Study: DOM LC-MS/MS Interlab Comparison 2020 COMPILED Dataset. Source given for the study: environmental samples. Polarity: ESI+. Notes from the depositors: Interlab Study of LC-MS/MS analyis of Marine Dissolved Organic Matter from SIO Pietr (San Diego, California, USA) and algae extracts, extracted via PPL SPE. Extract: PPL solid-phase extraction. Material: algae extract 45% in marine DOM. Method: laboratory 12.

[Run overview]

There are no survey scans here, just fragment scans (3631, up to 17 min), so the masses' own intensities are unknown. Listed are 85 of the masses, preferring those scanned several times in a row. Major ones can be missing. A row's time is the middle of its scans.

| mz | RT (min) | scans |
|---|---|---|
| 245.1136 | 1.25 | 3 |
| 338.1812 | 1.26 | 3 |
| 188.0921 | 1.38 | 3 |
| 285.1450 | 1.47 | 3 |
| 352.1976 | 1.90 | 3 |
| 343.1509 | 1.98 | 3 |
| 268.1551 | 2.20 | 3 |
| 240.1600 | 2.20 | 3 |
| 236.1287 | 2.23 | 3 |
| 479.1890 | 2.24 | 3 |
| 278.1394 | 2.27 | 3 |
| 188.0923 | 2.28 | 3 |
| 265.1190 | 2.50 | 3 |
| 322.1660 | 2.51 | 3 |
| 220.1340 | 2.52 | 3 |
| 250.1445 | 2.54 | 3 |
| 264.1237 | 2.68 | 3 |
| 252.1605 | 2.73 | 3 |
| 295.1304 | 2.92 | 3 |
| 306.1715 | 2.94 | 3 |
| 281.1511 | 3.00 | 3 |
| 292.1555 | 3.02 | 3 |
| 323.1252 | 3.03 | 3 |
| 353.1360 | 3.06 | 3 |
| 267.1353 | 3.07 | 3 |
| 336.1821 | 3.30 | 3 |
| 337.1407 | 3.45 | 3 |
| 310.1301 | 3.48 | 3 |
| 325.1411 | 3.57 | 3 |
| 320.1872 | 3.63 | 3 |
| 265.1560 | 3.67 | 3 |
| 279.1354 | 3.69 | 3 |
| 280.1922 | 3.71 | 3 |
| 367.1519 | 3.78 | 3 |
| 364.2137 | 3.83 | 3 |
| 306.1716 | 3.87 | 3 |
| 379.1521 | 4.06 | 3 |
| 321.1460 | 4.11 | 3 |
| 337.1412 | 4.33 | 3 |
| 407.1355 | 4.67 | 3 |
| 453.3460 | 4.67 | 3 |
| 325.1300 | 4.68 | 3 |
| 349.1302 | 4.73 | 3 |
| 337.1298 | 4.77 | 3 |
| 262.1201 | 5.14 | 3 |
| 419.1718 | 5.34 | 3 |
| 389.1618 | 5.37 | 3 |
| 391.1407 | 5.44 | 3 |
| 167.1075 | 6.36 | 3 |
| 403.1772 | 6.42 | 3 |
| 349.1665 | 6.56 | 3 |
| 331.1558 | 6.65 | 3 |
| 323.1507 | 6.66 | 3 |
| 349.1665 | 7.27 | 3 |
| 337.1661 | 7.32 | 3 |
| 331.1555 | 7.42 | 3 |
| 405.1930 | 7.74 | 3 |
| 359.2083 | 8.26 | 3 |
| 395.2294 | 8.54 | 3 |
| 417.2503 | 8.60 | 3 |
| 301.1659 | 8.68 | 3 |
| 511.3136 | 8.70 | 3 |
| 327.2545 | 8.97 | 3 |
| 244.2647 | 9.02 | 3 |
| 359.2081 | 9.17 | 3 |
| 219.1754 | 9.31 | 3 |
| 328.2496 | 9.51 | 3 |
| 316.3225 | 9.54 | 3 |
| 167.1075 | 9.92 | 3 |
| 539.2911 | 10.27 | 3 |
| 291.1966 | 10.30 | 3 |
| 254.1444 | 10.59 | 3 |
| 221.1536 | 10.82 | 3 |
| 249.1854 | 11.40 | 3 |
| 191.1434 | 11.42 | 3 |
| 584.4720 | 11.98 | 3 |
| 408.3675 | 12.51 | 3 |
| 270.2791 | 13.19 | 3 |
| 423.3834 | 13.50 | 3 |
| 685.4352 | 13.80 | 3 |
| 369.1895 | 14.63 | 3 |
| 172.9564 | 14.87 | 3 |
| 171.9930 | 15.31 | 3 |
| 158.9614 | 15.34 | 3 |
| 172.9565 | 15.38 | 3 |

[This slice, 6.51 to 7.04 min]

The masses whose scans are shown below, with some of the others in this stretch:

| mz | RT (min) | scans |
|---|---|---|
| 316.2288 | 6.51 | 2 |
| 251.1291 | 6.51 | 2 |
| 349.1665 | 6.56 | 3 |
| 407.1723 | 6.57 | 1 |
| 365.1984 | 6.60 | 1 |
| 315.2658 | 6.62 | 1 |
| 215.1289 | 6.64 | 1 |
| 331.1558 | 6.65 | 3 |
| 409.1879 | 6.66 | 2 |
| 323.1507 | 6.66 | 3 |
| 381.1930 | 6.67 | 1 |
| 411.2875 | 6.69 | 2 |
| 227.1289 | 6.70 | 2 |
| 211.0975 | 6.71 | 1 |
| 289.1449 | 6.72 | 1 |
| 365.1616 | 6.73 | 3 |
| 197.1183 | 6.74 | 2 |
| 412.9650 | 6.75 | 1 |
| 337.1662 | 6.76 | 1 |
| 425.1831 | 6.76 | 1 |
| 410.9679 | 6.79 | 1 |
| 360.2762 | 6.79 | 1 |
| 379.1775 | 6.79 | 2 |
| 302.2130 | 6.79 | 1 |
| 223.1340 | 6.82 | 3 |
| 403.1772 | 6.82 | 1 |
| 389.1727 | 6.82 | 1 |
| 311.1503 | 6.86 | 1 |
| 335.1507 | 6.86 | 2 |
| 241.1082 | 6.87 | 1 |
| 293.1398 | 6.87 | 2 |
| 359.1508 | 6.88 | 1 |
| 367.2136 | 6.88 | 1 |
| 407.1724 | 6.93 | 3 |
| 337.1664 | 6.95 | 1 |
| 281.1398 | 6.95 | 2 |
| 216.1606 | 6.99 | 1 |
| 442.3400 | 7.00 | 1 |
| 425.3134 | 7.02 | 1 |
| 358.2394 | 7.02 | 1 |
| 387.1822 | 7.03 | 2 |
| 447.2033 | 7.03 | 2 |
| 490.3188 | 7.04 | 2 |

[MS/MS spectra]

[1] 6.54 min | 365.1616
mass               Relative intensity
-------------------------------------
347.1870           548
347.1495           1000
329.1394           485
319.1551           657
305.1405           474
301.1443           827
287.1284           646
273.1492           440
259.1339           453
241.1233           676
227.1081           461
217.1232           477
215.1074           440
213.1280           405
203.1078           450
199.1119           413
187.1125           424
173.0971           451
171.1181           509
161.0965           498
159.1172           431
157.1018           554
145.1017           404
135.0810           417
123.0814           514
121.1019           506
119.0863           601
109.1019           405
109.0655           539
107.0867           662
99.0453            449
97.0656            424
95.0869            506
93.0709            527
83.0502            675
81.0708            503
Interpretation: Likely formula C19H24O7 ([M+H]+, ion C19H25O7+). Estimated probability 0.91.
Annotated peaks:
- m/z 81.0708 C6H9+
- m/z 83.0502 C5H7O+
- m/z 93.0709 C7H9+
- m/z 95.0869 C7H11+
- m/z 97.0656 C6H9O+
- m/z 99.0453 C5H7O2+
- m/z 107.0867 C8H11+
- m/z 109.0655 C7H9O+
- m/z 109.1019 C8H13+
- m/z 119.0863 C9H11+
- m/z 145.1017 C11H13+
- m/z 157.1018 C12H13+
- m/z 159.1172 C12H15+
- m/z 161.0965 C11H13O+
- m/z 171.1181 C13H15+
- m/z 173.0971 C12H13O+
- m/z 187.1125 C13H15O+
- m/z 199.1119 C14H15O+
- m/z 203.1078 C13H15O2+
- m/z 213.1280 C15H17O+
- m/z 215.1074 C14H15O2+
- m/z 217.1232 C14H17O2+
- m/z 227.1081 C15H15O2+
- m/z 241.1233 C16H17O2+
- m/z 259.1339 C16H19O3+
- m/z 273.1492 C17H21O3+
- m/z 287.1284 C17H19O4+
- m/z 301.1443 C18H21O4+
- m/z 305.1405 C17H21O5+
- m/z 319.1551 C18H23O5+
- m/z 329.1394 C19H21O5+
- m/z 347.1495 C19H23O6+

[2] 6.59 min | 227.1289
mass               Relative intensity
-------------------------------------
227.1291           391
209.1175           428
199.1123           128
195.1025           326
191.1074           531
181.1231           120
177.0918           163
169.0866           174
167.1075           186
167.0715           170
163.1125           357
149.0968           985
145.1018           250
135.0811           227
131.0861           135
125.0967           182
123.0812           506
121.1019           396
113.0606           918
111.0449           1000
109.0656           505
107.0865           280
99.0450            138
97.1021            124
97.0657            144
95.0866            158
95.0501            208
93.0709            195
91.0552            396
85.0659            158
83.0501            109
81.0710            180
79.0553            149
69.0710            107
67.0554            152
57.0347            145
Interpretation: Likely formula C12H18O4 ([M+H]+, ion C12H19O4+). Estimated probability 0.95.
Annotated peaks:
- m/z 57.0347 C3H5O+
- m/z 67.0554 C5H7+
- m/z 69.0710 C5H9+
- m/z 79.0553 C6H7+
- m/z 81.0710 C6H9+
- m/z 83.0501 C5H7O+
- m/z 85.0659 C5H9O+
- m/z 91.0552 C7H7+
- m/z 93.0709 C7H9+
- m/z 95.0501 C6H7O+
- m/z 95.0866 C7H11+
- m/z 97.0657 C6H9O+
- m/z 97.1021 C7H13+
- m/z 99.0450 C5H7O2+
- m/z 107.0865 C8H11+
- m/z 109.0656 C7H9O+
- m/z 111.0449 C6H7O2+
- m/z 113.0606 C6H9O2+
- m/z 125.0967 C8H13O+
- m/z 131.0861 C10H11+
- m/z 145.1018 C11H13+
- m/z 149.0968 C10H13O+
- m/z 163.1125 C11H15O+
- m/z 167.0715 C9H11O3+
- m/z 167.1075 C10H15O2+
- m/z 169.0866 C9H13O3+
- m/z 177.0918 C11H13O2+
- m/z 181.1231 C11H17O2+
- m/z 191.1074 C12H15O2+
- m/z 195.1025 C11H15O3+
- m/z 209.1175 C12H17O3+
- m/z 227.1291 C12H19O4+ precursor

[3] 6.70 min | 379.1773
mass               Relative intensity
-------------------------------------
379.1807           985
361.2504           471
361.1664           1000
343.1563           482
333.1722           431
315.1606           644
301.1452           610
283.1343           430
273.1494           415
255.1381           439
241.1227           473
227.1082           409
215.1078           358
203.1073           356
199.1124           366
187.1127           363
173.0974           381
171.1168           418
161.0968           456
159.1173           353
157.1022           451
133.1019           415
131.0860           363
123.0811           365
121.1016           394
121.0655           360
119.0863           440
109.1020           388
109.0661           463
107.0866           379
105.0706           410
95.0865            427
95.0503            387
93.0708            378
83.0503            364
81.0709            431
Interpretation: Likely formula C20H26O7 ([M+H]+, ion C20H27O7+). Estimated probability 0.90.
Annotated peaks:
- m/z 81.0709 C6H9+
- m/z 83.0503 C5H7O+
- m/z 93.0708 C7H9+
- m/z 95.0503 C6H7O+
- m/z 95.0865 C7H11+
- m/z 105.0706 C8H9+
- m/z 107.0866 C8H11+
- m/z 109.0661 C7H9O+
- m/z 109.1020 C8H13+
- m/z 119.0863 C9H11+
- m/z 121.0655 C8H9O+
- m/z 131.0860 C10H11+
- m/z 157.1022 C12H13+
- m/z 159.1173 C12H15+
- m/z 161.0968 C11H13O+
- m/z 171.1168 C13H15+
- m/z 173.0974 C12H13O+
- m/z 187.1127 C13H15O+
- m/z 199.1124 C14H15O+
- m/z 203.1073 C13H15O2+
- m/z 215.1078 C14H15O2+
- m/z 227.1082 C15H15O2+
- m/z 241.1227 C16H17O2+
- m/z 255.1381 C17H19O2+
- m/z 273.1494 C17H21O3+
- m/z 283.1343 C18H19O3+
- m/z 301.1452 C18H21O4+
- m/z 315.1606 C19H23O4+
- m/z 333.1722 C19H25O5+
- m/z 343.1563 C20H23O5+
- m/z 361.1664 C20H25O6+
- m/z 379.1807 C20H27O7+ precursor

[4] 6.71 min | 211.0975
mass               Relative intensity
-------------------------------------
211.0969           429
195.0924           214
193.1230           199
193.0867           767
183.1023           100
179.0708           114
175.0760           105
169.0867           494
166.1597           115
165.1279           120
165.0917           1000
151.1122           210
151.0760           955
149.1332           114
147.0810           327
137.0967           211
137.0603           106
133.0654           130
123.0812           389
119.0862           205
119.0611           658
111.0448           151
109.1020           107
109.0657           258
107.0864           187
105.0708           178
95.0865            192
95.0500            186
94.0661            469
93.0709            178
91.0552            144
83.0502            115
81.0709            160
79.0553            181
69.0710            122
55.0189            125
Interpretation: Ion formula C11H15O4+; adduct and structure open. Estimated probability 1.00.
Annotated peaks:
- m/z 55.0189 C3H3O+
- m/z 69.0710 C5H9+
- m/z 79.0553 C6H7+
- m/z 81.0709 C6H9+
- m/z 83.0502 C5H7O+
- m/z 91.0552 C7H7+
- m/z 93.0709 C7H9+
- m/z 95.0500 C6H7O+
- m/z 95.0865 C7H11+
- m/z 105.0708 C8H9+
- m/z 107.0864 C8H11+
- m/z 109.0657 C7H9O+
- m/z 109.1020 C8H13+
- m/z 111.0448 C6H7O2+
- m/z 119.0862 C9H11+
- m/z 133.0654 C9H9O+
- m/z 137.0603 C8H9O2+
- m/z 137.0967 C9H13O+
- m/z 147.0810 C10H11O+
- m/z 151.0760 C9H11O2+
- m/z 165.0917 C10H13O2+
- m/z 169.0867 C9H13O3+
- m/z 175.0760 C11H11O2+
- m/z 179.0708 C10H11O3+
- m/z 183.1023 C10H15O3+
- m/z 193.0867 C11H13O3+
- m/z 211.0969 C11H15O4+ precursor

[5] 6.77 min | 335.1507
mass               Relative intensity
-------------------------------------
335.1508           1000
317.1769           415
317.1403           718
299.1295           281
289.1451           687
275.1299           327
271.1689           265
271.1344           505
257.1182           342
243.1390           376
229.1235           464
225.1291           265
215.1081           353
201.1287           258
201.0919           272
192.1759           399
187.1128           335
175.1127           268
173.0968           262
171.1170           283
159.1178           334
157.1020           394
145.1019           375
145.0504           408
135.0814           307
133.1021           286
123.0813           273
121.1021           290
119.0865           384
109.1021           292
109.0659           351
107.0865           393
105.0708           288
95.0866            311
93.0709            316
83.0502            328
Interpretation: Ion formula C18H23O6+; adduct and structure open. Estimated probability 0.99.
Annotated peaks:
- m/z 83.0502 C5H7O+
- m/z 93.0709 C7H9+
- m/z 95.0866 C7H11+
- m/z 105.0708 C8H9+
- m/z 107.0865 C8H11+
- m/z 109.0659 C7H9O+
- m/z 109.1021 C8H13+
- m/z 119.0865 C9H11+
- m/z 145.0504 C6H9O4+
- m/z 145.1019 C11H13+
- m/z 157.1020 C12H13+
- m/z 159.1178 C12H15+
- m/z 171.1170 C13H15+
- m/z 173.0968 C12H13O+
- m/z 175.1127 C12H15O+
- m/z 187.1128 C13H15O+
- m/z 201.0919 C13H13O2+
- m/z 201.1287 C14H17O+
- m/z 215.1081 C14H15O2+
- m/z 225.1291 C16H17O+
- m/z 229.1235 C15H17O2+
- m/z 243.1390 C16H19O2+
- m/z 257.1182 C16H17O3+
- m/z 271.1344 C17H19O3+
- m/z 275.1299 C16H19O4+
- m/z 289.1451 C17H21O4+
- m/z 299.1295 C18H19O4+
- m/z 317.1403 C18H21O5+
- m/z 335.1508 C18H23O6+ precursor

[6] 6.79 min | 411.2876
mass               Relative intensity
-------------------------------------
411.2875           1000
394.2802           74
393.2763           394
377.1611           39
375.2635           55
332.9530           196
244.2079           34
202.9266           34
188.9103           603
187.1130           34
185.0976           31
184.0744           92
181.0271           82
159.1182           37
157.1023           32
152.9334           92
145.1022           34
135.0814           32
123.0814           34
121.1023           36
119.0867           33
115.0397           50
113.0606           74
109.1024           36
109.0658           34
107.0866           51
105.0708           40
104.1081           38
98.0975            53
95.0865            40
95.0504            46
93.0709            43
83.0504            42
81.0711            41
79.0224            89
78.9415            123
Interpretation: Best ion formula, uncertain: C22H39N2O5+. This scan alone may not settle the call.

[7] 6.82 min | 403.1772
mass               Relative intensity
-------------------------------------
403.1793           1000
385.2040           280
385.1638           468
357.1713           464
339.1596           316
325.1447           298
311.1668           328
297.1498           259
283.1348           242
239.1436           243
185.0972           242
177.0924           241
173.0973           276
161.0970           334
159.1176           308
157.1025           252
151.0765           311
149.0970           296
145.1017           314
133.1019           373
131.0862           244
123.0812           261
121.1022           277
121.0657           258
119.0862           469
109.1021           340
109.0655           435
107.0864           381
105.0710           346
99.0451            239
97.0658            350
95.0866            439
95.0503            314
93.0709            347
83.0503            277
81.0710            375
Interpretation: Ion formula C22H27O7+; adduct and structure open. Estimated probability 1.00.
Annotated peaks:
- m/z 81.0710 C6H9+
- m/z 83.0503 C5H7O+
- m/z 93.0709 C7H9+
- m/z 95.0503 C6H7O+
- m/z 95.0866 C7H11+
- m/z 97.0658 C6H9O+
- m/z 99.0451 C5H7O2+
- m/z 105.0710 C8H9+
- m/z 107.0864 C8H11+
- m/z 109.0655 C7H9O+
- m/z 109.1021 C8H13+
- m/z 119.0862 C9H11+
- m/z 121.0657 C8H9O+
- m/z 131.0862 C10H11+
- m/z 145.1017 C11H13+
- m/z 149.0970 C10H13O+
- m/z 151.0765 C9H11O2+
- m/z 157.1025 C12H13+
- m/z 159.1176 C12H15+
- m/z 161.0970 C11H13O+
- m/z 173.0973 C12H13O+
- m/z 177.0924 C11H13O2+
- m/z 185.0972 C13H13O+
- m/z 239.1436 C17H19O+
- m/z 283.1348 C18H19O3+
- m/z 297.1498 C19H21O3+
- m/z 311.1668 C20H23O3+
- m/z 325.1447 C20H21O4+
- m/z 339.1596 C21H23O4+
- m/z 357.1713 C21H25O5+
- m/z 403.1793 C22H27O7+ precursor

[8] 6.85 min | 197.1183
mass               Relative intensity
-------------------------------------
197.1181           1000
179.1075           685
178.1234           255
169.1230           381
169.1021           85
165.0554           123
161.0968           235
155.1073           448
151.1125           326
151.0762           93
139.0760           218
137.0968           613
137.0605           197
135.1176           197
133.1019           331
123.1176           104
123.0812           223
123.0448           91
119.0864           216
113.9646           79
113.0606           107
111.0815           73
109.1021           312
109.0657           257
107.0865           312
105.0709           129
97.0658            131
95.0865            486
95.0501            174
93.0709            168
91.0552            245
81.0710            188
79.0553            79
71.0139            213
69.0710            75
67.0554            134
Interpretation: Ion formula C11H17O3+; adduct and structure open. Estimated probability 1.00.
Annotated peaks:
- m/z 67.0554 C5H7+
- m/z 69.0710 C5H9+
- m/z 71.0139 C3H3O2+
- m/z 79.0553 C6H7+
- m/z 81.0710 C6H9+
- m/z 91.0552 C7H7+
- m/z 93.0709 C7H9+
- m/z 95.0501 C6H7O+
- m/z 95.0865 C7H11+
- m/z 97.0658 C6H9O+
- m/z 105.0709 C8H9+
- m/z 107.0865 C8H11+
- m/z 109.0657 C7H9O+
- m/z 109.1021 C8H13+
- m/z 111.0815 C7H11O+
- m/z 113.0606 C6H9O2+
- m/z 119.0864 C9H11+
- m/z 123.0448 C7H7O2+
- m/z 123.1176 C9H15+
- m/z 135.1176 C10H15+
- m/z 137.0605 C8H9O2+
- m/z 137.0968 C9H13O+
- m/z 139.0760 C8H11O2+
- m/z 151.0762 C9H11O2+
- m/z 151.1125 C10H15O+
- m/z 155.1073 C9H15O2+
- m/z 161.0968 C11H13O+
- m/z 169.1230 C10H17O2+
- m/z 179.1075 C11H15O2+
- m/z 197.1181 C11H17O3+ precursor

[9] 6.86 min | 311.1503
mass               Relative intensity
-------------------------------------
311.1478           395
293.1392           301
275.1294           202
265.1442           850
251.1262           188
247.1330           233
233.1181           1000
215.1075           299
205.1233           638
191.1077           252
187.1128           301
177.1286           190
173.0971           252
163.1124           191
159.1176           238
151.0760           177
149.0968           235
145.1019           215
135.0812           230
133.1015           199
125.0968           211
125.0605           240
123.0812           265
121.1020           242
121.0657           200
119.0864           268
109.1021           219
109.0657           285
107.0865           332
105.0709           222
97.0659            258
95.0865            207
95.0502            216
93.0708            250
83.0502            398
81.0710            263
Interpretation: Likely formula C16H22O6 ([M+H]+, ion C16H23O6+). Estimated probability 0.95.
Annotated peaks:
- m/z 81.0710 C6H9+
- m/z 83.0502 C5H7O+
- m/z 93.0708 C7H9+
- m/z 95.0502 C6H7O+
- m/z 95.0865 C7H11+
- m/z 97.0659 C6H9O+
- m/z 105.0709 C8H9+
- m/z 107.0865 C8H11+
- m/z 109.0657 C7H9O+
- m/z 109.1021 C8H13+
- m/z 119.0864 C9H11+
- m/z 121.0657 C8H9O+
- m/z 125.0605 C7H9O2+
- m/z 125.0968 C8H13O+
- m/z 145.1019 C11H13+
- m/z 149.0968 C10H13O+
- m/z 151.0760 C9H11O2+
- m/z 159.1176 C12H15+
- m/z 163.1124 C11H15O+
- m/z 173.0971 C12H13O+
- m/z 177.1286 C12H17O+
- m/z 187.1128 C13H15O+
- m/z 191.1077 C12H15O2+
- m/z 205.1233 C13H17O2+
- m/z 215.1075 C14H15O2+
- m/z 233.1181 C14H17O3+
- m/z 247.1330 C15H19O3+
- m/z 265.1442 C15H21O4+
- m/z 275.1294 C16H19O4+
- m/z 293.1392 C16H21O5+
- m/z 311.1478 C16H23O6+ precursor

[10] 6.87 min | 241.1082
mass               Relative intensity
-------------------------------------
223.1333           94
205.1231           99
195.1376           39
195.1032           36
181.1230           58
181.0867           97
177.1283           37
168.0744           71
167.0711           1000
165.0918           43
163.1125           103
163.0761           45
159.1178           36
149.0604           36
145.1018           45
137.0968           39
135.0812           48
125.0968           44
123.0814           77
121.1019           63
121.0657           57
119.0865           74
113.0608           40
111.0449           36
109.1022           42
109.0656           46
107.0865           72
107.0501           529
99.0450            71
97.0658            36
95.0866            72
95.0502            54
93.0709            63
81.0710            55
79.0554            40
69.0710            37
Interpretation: Likely formula C12H16O5 ([M+H]+, ion C12H17O5+). Estimated probability 0.82.
Annotated peaks:
- m/z 81.0710 C6H9+
- m/z 93.0709 C7H9+
- m/z 95.0502 C6H7O+
- m/z 95.0866 C7H11+
- m/z 99.0450 C5H7O2+
- m/z 107.0501 C7H7O+
- m/z 107.0865 C8H11+
- m/z 109.0656 C7H9O+
- m/z 109.1022 C8H13+
- m/z 119.0865 C9H11+
- m/z 121.0657 C8H9O+
- m/z 125.0968 C8H13O+
- m/z 145.1018 C11H13+
- m/z 163.0761 C10H11O2+
- m/z 163.1125 C11H15O+
- m/z 165.0918 C10H13O2+
- m/z 167.0711 C9H11O3+
- m/z 181.0867 C10H13O3+
Ranked candidates for C12H16O5 [M+H]+:
- methyl 3-[5-(3-methoxy-3-oxopropyl)furan-2-yl]propanoate, COC(=O)CCc1ccc(CCC(=O)OC)o1 (0.10)
- other (0.90)

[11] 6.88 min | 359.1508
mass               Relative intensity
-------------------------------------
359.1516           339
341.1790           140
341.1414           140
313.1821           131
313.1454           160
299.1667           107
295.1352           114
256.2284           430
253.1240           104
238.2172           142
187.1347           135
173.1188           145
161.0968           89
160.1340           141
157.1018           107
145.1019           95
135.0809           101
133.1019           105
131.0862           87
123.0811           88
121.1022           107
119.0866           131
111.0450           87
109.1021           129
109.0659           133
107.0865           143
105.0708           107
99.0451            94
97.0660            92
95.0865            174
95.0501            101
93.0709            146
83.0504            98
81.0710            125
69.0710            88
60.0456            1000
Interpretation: Likely formula C20H22O6 ([M+H]+, ion C20H23O6+). Estimated probability 0.76.
Annotated peaks:
- m/z 69.0710 C5H9+
- m/z 81.0710 C6H9+
- m/z 83.0504 C5H7O+
- m/z 93.0709 C7H9+
- m/z 95.0501 C6H7O+
- m/z 95.0865 C7H11+
- m/z 97.0660 C6H9O+
- m/z 99.0451 C5H7O2+
- m/z 105.0708 C8H9+
- m/z 107.0865 C8H11+
- m/z 109.0659 C7H9O+
- m/z 109.1021 C8H13+
- m/z 111.0450 C6H7O2+
- m/z 119.0866 C9H11+
- m/z 131.0862 C10H11+
- m/z 145.1019 C11H13+
- m/z 157.1018 C12H13+
- m/z 161.0968 C11H13O+
- m/z 173.1188 C9H17O3+
- m/z 253.1240 C17H17O2+
- m/z 295.1352 C19H19O3+
- m/z 313.1454 C19H21O4+
- m/z 341.1414 C20H21O5+
- m/z 359.1516 C20H23O6+ precursor

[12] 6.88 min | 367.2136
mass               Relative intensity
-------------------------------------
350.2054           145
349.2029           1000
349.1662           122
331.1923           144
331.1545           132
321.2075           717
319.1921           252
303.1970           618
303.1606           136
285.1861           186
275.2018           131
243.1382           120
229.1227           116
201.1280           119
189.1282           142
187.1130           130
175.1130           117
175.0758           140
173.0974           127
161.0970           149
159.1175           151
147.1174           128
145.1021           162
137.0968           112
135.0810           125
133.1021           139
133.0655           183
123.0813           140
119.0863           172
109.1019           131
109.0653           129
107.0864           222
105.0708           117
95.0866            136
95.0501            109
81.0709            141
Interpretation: Ion formula C20H31O6+; adduct and structure open. Estimated probability 1.00.
Annotated peaks:
- m/z 81.0709 C6H9+
- m/z 95.0501 C6H7O+
- m/z 95.0866 C7H11+
- m/z 105.0708 C8H9+
- m/z 107.0864 C8H11+
- m/z 109.0653 C7H9O+
- m/z 109.1019 C8H13+
- m/z 119.0863 C9H11+
- m/z 133.0655 C9H9O+
- m/z 137.0968 C9H13O+
- m/z 145.1021 C11H13+
- m/z 147.1174 C11H15+
- m/z 159.1175 C12H15+
- m/z 161.0970 C11H13O+
- m/z 173.0974 C12H13O+
- m/z 175.0758 C11H11O2+
- m/z 175.1130 C12H15O+
- m/z 187.1130 C13H15O+
- m/z 189.1282 C13H17O+
- m/z 201.1280 C14H17O+
- m/z 275.2018 C18H27O2+
- m/z 285.1861 C19H25O2+
- m/z 303.1606 C18H23O4+
- m/z 303.1970 C19H27O3+
- m/z 319.1921 C19H27O4+
- m/z 321.2075 C19H29O4+
- m/z 331.1923 C20H27O4+
- m/z 349.2029 C20H29O5+

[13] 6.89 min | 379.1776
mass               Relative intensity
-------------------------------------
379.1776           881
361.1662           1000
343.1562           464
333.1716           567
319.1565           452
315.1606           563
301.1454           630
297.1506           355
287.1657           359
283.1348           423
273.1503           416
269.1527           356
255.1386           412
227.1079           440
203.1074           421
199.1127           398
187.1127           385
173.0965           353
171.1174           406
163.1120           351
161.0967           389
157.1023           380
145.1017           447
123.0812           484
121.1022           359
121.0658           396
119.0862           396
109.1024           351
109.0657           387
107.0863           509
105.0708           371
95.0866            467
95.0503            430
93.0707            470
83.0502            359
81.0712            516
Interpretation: Likely formula C20H26O7 ([M+H]+, ion C20H27O7+). Estimated probability 0.89.
Annotated peaks:
- m/z 81.0712 C6H9+
- m/z 83.0502 C5H7O+
- m/z 93.0707 C7H9+
- m/z 95.0503 C6H7O+
- m/z 95.0866 C7H11+
- m/z 105.0708 C8H9+
- m/z 107.0863 C8H11+
- m/z 109.0657 C7H9O+
- m/z 109.1024 C8H13+
- m/z 119.0862 C9H11+
- m/z 121.0658 C8H9O+
- m/z 145.1017 C11H13+
- m/z 157.1023 C12H13+
- m/z 161.0967 C11H13O+
- m/z 163.1120 C11H15O+
- m/z 171.1174 C13H15+
- m/z 173.0965 C12H13O+
- m/z 187.1127 C13H15O+
- m/z 199.1127 C14H15O+
- m/z 203.1074 C13H15O2+
- m/z 227.1079 C15H15O2+
- m/z 255.1386 C17H19O2+
- m/z 273.1503 C17H21O3+
- m/z 283.1348 C18H19O3+
- m/z 287.1657 C18H23O3+
- m/z 297.1506 C19H21O3+
- m/z 301.1454 C18H21O4+
- m/z 315.1606 C19H23O4+
- m/z 319.1565 C18H23O5+
- m/z 333.1716 C19H25O5+
- m/z 343.1562 C20H23O5+
- m/z 361.1662 C20H25O6+
- m/z 379.1776 C20H27O7+ precursor

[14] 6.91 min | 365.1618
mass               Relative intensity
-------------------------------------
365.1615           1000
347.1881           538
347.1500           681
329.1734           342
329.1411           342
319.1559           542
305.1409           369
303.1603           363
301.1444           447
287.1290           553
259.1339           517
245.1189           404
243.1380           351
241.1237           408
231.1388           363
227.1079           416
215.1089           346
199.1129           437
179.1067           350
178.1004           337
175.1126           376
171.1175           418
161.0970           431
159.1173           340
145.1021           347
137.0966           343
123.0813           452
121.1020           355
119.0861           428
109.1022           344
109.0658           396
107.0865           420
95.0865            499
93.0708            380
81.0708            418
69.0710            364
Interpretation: Likely formula C19H24O7 ([M+H]+, ion C19H25O7+). Estimated probability 0.84.
Annotated peaks:
- m/z 69.0710 C5H9+
- m/z 81.0708 C6H9+
- m/z 93.0708 C7H9+
- m/z 95.0865 C7H11+
- m/z 107.0865 C8H11+
- m/z 109.0658 C7H9O+
- m/z 109.1022 C8H13+
- m/z 119.0861 C9H11+
- m/z 137.0966 C9H13O+
- m/z 145.1021 C11H13+
- m/z 159.1173 C12H15+
- m/z 161.0970 C11H13O+
- m/z 171.1175 C13H15+
- m/z 175.1126 C12H15O+
- m/z 178.1004 C11H14O2+•
- m/z 179.1067 C11H15O2+
- m/z 199.1129 C14H15O+
- m/z 215.1089 C14H15O2+
- m/z 227.1079 C15H15O2+
- m/z 231.1388 C15H19O2+
- m/z 241.1237 C16H17O2+
- m/z 243.1380 C16H19O2+
- m/z 245.1189 C15H17O3+
- m/z 259.1339 C16H19O3+
- m/z 287.1290 C17H19O4+
- m/z 301.1444 C18H21O4+
- m/z 303.1603 C18H23O4+
- m/z 305.1409 C17H21O5+
- m/z 319.1559 C18H23O5+
- m/z 329.1411 C19H21O5+
- m/z 347.1500 C19H23O6+
- m/z 365.1615 C19H25O7+ precursor

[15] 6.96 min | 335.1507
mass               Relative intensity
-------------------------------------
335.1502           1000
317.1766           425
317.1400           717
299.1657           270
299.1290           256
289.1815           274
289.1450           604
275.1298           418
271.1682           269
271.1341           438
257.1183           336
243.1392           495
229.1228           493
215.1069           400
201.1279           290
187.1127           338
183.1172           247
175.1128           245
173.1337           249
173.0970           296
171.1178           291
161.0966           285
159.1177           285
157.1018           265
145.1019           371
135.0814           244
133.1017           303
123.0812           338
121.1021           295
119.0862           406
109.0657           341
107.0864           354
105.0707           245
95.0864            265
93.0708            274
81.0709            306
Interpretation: Ion formula C18H23O6+; adduct and structure open. Estimated probability 0.99.
Annotated peaks:
- m/z 81.0709 C6H9+
- m/z 93.0708 C7H9+
- m/z 95.0864 C7H11+
- m/z 105.0707 C8H9+
- m/z 107.0864 C8H11+
- m/z 109.0657 C7H9O+
- m/z 119.0862 C9H11+
- m/z 145.1019 C11H13+
- m/z 157.1018 C12H13+
- m/z 159.1177 C12H15+
- m/z 161.0966 C11H13O+
- m/z 171.1178 C13H15+
- m/z 173.0970 C12H13O+
- m/z 173.1337 C13H17+
- m/z 175.1128 C12H15O+
- m/z 183.1172 C14H15+
- m/z 187.1127 C13H15O+
- m/z 201.1279 C14H17O+
- m/z 215.1069 C14H15O2+
- m/z 229.1228 C15H17O2+
- m/z 243.1392 C16H19O2+
- m/z 257.1183 C16H17O3+
- m/z 271.1341 C17H19O3+
- m/z 275.1298 C16H19O4+
- m/z 289.1450 C17H21O4+
- m/z 299.1290 C18H19O4+
- m/z 317.1400 C18H21O5+
- m/z 335.1502 C18H23O6+ precursor

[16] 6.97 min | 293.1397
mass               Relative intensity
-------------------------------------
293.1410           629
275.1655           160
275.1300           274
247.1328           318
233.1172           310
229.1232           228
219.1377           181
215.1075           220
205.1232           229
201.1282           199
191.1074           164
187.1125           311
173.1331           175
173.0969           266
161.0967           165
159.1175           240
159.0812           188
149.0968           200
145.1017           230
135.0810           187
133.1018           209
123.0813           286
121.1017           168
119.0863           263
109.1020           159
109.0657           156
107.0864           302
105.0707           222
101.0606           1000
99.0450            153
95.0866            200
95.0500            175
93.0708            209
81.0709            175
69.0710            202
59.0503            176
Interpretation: Ion formula C16H21O5+; adduct and structure open. Estimated probability 0.99.
Annotated peaks:
- m/z 59.0503 C3H7O+
- m/z 69.0710 C5H9+
- m/z 81.0709 C6H9+
- m/z 93.0708 C7H9+
- m/z 95.0500 C6H7O+
- m/z 95.0866 C7H11+
- m/z 99.0450 C5H7O2+
- m/z 101.0606 C5H9O2+
- m/z 105.0707 C8H9+
- m/z 107.0864 C8H11+
- m/z 109.0657 C7H9O+
- m/z 109.1020 C8H13+
- m/z 119.0863 C9H11+
- m/z 145.1017 C11H13+
- m/z 149.0968 C10H13O+
- m/z 159.0812 C11H11O+
- m/z 159.1175 C12H15+
- m/z 161.0967 C11H13O+
- m/z 173.0969 C12H13O+
- m/z 173.1331 C13H17+
- m/z 187.1125 C13H15O+
- m/z 191.1074 C12H15O2+
- m/z 201.1282 C14H17O+
- m/z 205.1232 C13H17O2+
- m/z 215.1075 C14H15O2+
- m/z 229.1232 C15H17O2+
- m/z 275.1300 C16H19O4+
- m/z 293.1410 C16H21O5+ precursor

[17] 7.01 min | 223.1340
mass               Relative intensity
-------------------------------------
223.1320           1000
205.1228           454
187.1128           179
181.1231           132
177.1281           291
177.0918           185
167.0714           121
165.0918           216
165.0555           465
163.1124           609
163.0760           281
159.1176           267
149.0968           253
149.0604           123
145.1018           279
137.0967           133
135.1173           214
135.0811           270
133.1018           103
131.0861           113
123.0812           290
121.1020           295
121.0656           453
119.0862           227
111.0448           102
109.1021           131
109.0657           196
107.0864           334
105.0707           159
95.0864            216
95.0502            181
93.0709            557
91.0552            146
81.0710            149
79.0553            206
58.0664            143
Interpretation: Neutral losses: H2O to 205.1228, CH2O2 to 177.1281, C2H4O2 to 163.1124, CH2O2 + H2O to 159.1176. By mass alone: 159.1176 C12H15+, 145.1018 C11H13+, 135.1173 C10H15+, 131.0861 C10H11+, 119.0862 C9H11+, 109.1021 C8H13+, 109.0657 C7H9O+, 107.0864 C8H11+, 105.0707 C8H9+, 95.0864 C7H11+, 95.0502 C6H7O+, 93.0709 C7H9+, 91.0552 C7H7+, 81.0710 C6H9+, 79.0553 C6H7+, 58.0664 C3H8N+. Commonly read as 91.0552 (benzyl or tropylium), though other structures fit. No confident formula. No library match.

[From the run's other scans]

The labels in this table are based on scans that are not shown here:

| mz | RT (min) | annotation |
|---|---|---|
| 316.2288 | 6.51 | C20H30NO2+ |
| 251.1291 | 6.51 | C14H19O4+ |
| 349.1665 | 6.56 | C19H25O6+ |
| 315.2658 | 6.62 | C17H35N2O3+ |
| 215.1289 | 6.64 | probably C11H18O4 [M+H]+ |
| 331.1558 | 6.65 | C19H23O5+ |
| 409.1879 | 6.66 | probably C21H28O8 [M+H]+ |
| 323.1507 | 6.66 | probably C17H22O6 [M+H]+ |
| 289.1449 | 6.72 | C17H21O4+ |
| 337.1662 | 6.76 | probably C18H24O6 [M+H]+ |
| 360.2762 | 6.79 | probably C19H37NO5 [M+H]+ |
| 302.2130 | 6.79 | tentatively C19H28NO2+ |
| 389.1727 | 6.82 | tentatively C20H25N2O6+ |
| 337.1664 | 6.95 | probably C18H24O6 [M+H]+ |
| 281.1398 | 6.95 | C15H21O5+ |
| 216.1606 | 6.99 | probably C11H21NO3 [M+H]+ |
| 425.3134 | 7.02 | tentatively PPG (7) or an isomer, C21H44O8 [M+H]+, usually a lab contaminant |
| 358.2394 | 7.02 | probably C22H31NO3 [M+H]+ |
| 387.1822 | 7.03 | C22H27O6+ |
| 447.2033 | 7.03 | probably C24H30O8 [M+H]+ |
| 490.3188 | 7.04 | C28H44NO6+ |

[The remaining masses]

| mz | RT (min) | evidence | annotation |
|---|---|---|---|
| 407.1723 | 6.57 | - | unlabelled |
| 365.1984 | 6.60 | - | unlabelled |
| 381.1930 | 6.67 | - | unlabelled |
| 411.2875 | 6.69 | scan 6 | tentatively C22H39N2O5+ |
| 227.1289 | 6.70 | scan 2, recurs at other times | probably C12H18O4 [M+H]+ (perhaps background, or a peak's tail) |
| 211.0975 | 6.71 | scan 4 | C11H15O4+ |
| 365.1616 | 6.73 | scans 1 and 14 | probably C19H24O7 [M+H]+ |
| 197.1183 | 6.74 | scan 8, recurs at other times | C11H17O3+ (perhaps background, or a peak's tail) |
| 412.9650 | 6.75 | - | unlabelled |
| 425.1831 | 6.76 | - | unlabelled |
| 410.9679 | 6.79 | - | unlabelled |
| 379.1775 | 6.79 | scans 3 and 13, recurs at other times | probably C20H26O7 [M+H]+ (perhaps background, or a peak's tail) |
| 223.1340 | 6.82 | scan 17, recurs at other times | unlabelled (perhaps background, or a peak's tail) |
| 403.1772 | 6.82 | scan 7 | C22H27O7+ |
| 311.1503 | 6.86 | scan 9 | probably C16H22O6 [M+H]+ |
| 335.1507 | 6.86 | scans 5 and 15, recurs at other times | C18H23O6+ (perhaps background, or a peak's tail) |
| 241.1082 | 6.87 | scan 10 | probably C12H16O5 [M+H]+ |
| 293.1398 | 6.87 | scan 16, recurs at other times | C16H21O5+ (perhaps background, or a peak's tail) |
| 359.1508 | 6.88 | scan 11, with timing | probably C20H22O6 [M+H]+, though it may just be [M+Na]+ of the molecule that gives 337.1664 (C18H24O6) |
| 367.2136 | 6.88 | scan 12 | C20H31O6+ |
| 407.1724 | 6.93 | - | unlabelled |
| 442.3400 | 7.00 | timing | probably [M+NH4]+ of the molecule that gives 425.3134 (tentatively PPG (7) or an isomer), usually a lab contaminant |

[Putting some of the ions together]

- At 7.02 min, 2 masses probably come from one molecule, tentatively PPG (7) or an isomer (C21H44O8), usually a lab contaminant: 425.3134 [M+H]+ and 442.3400 [M+NH4]+.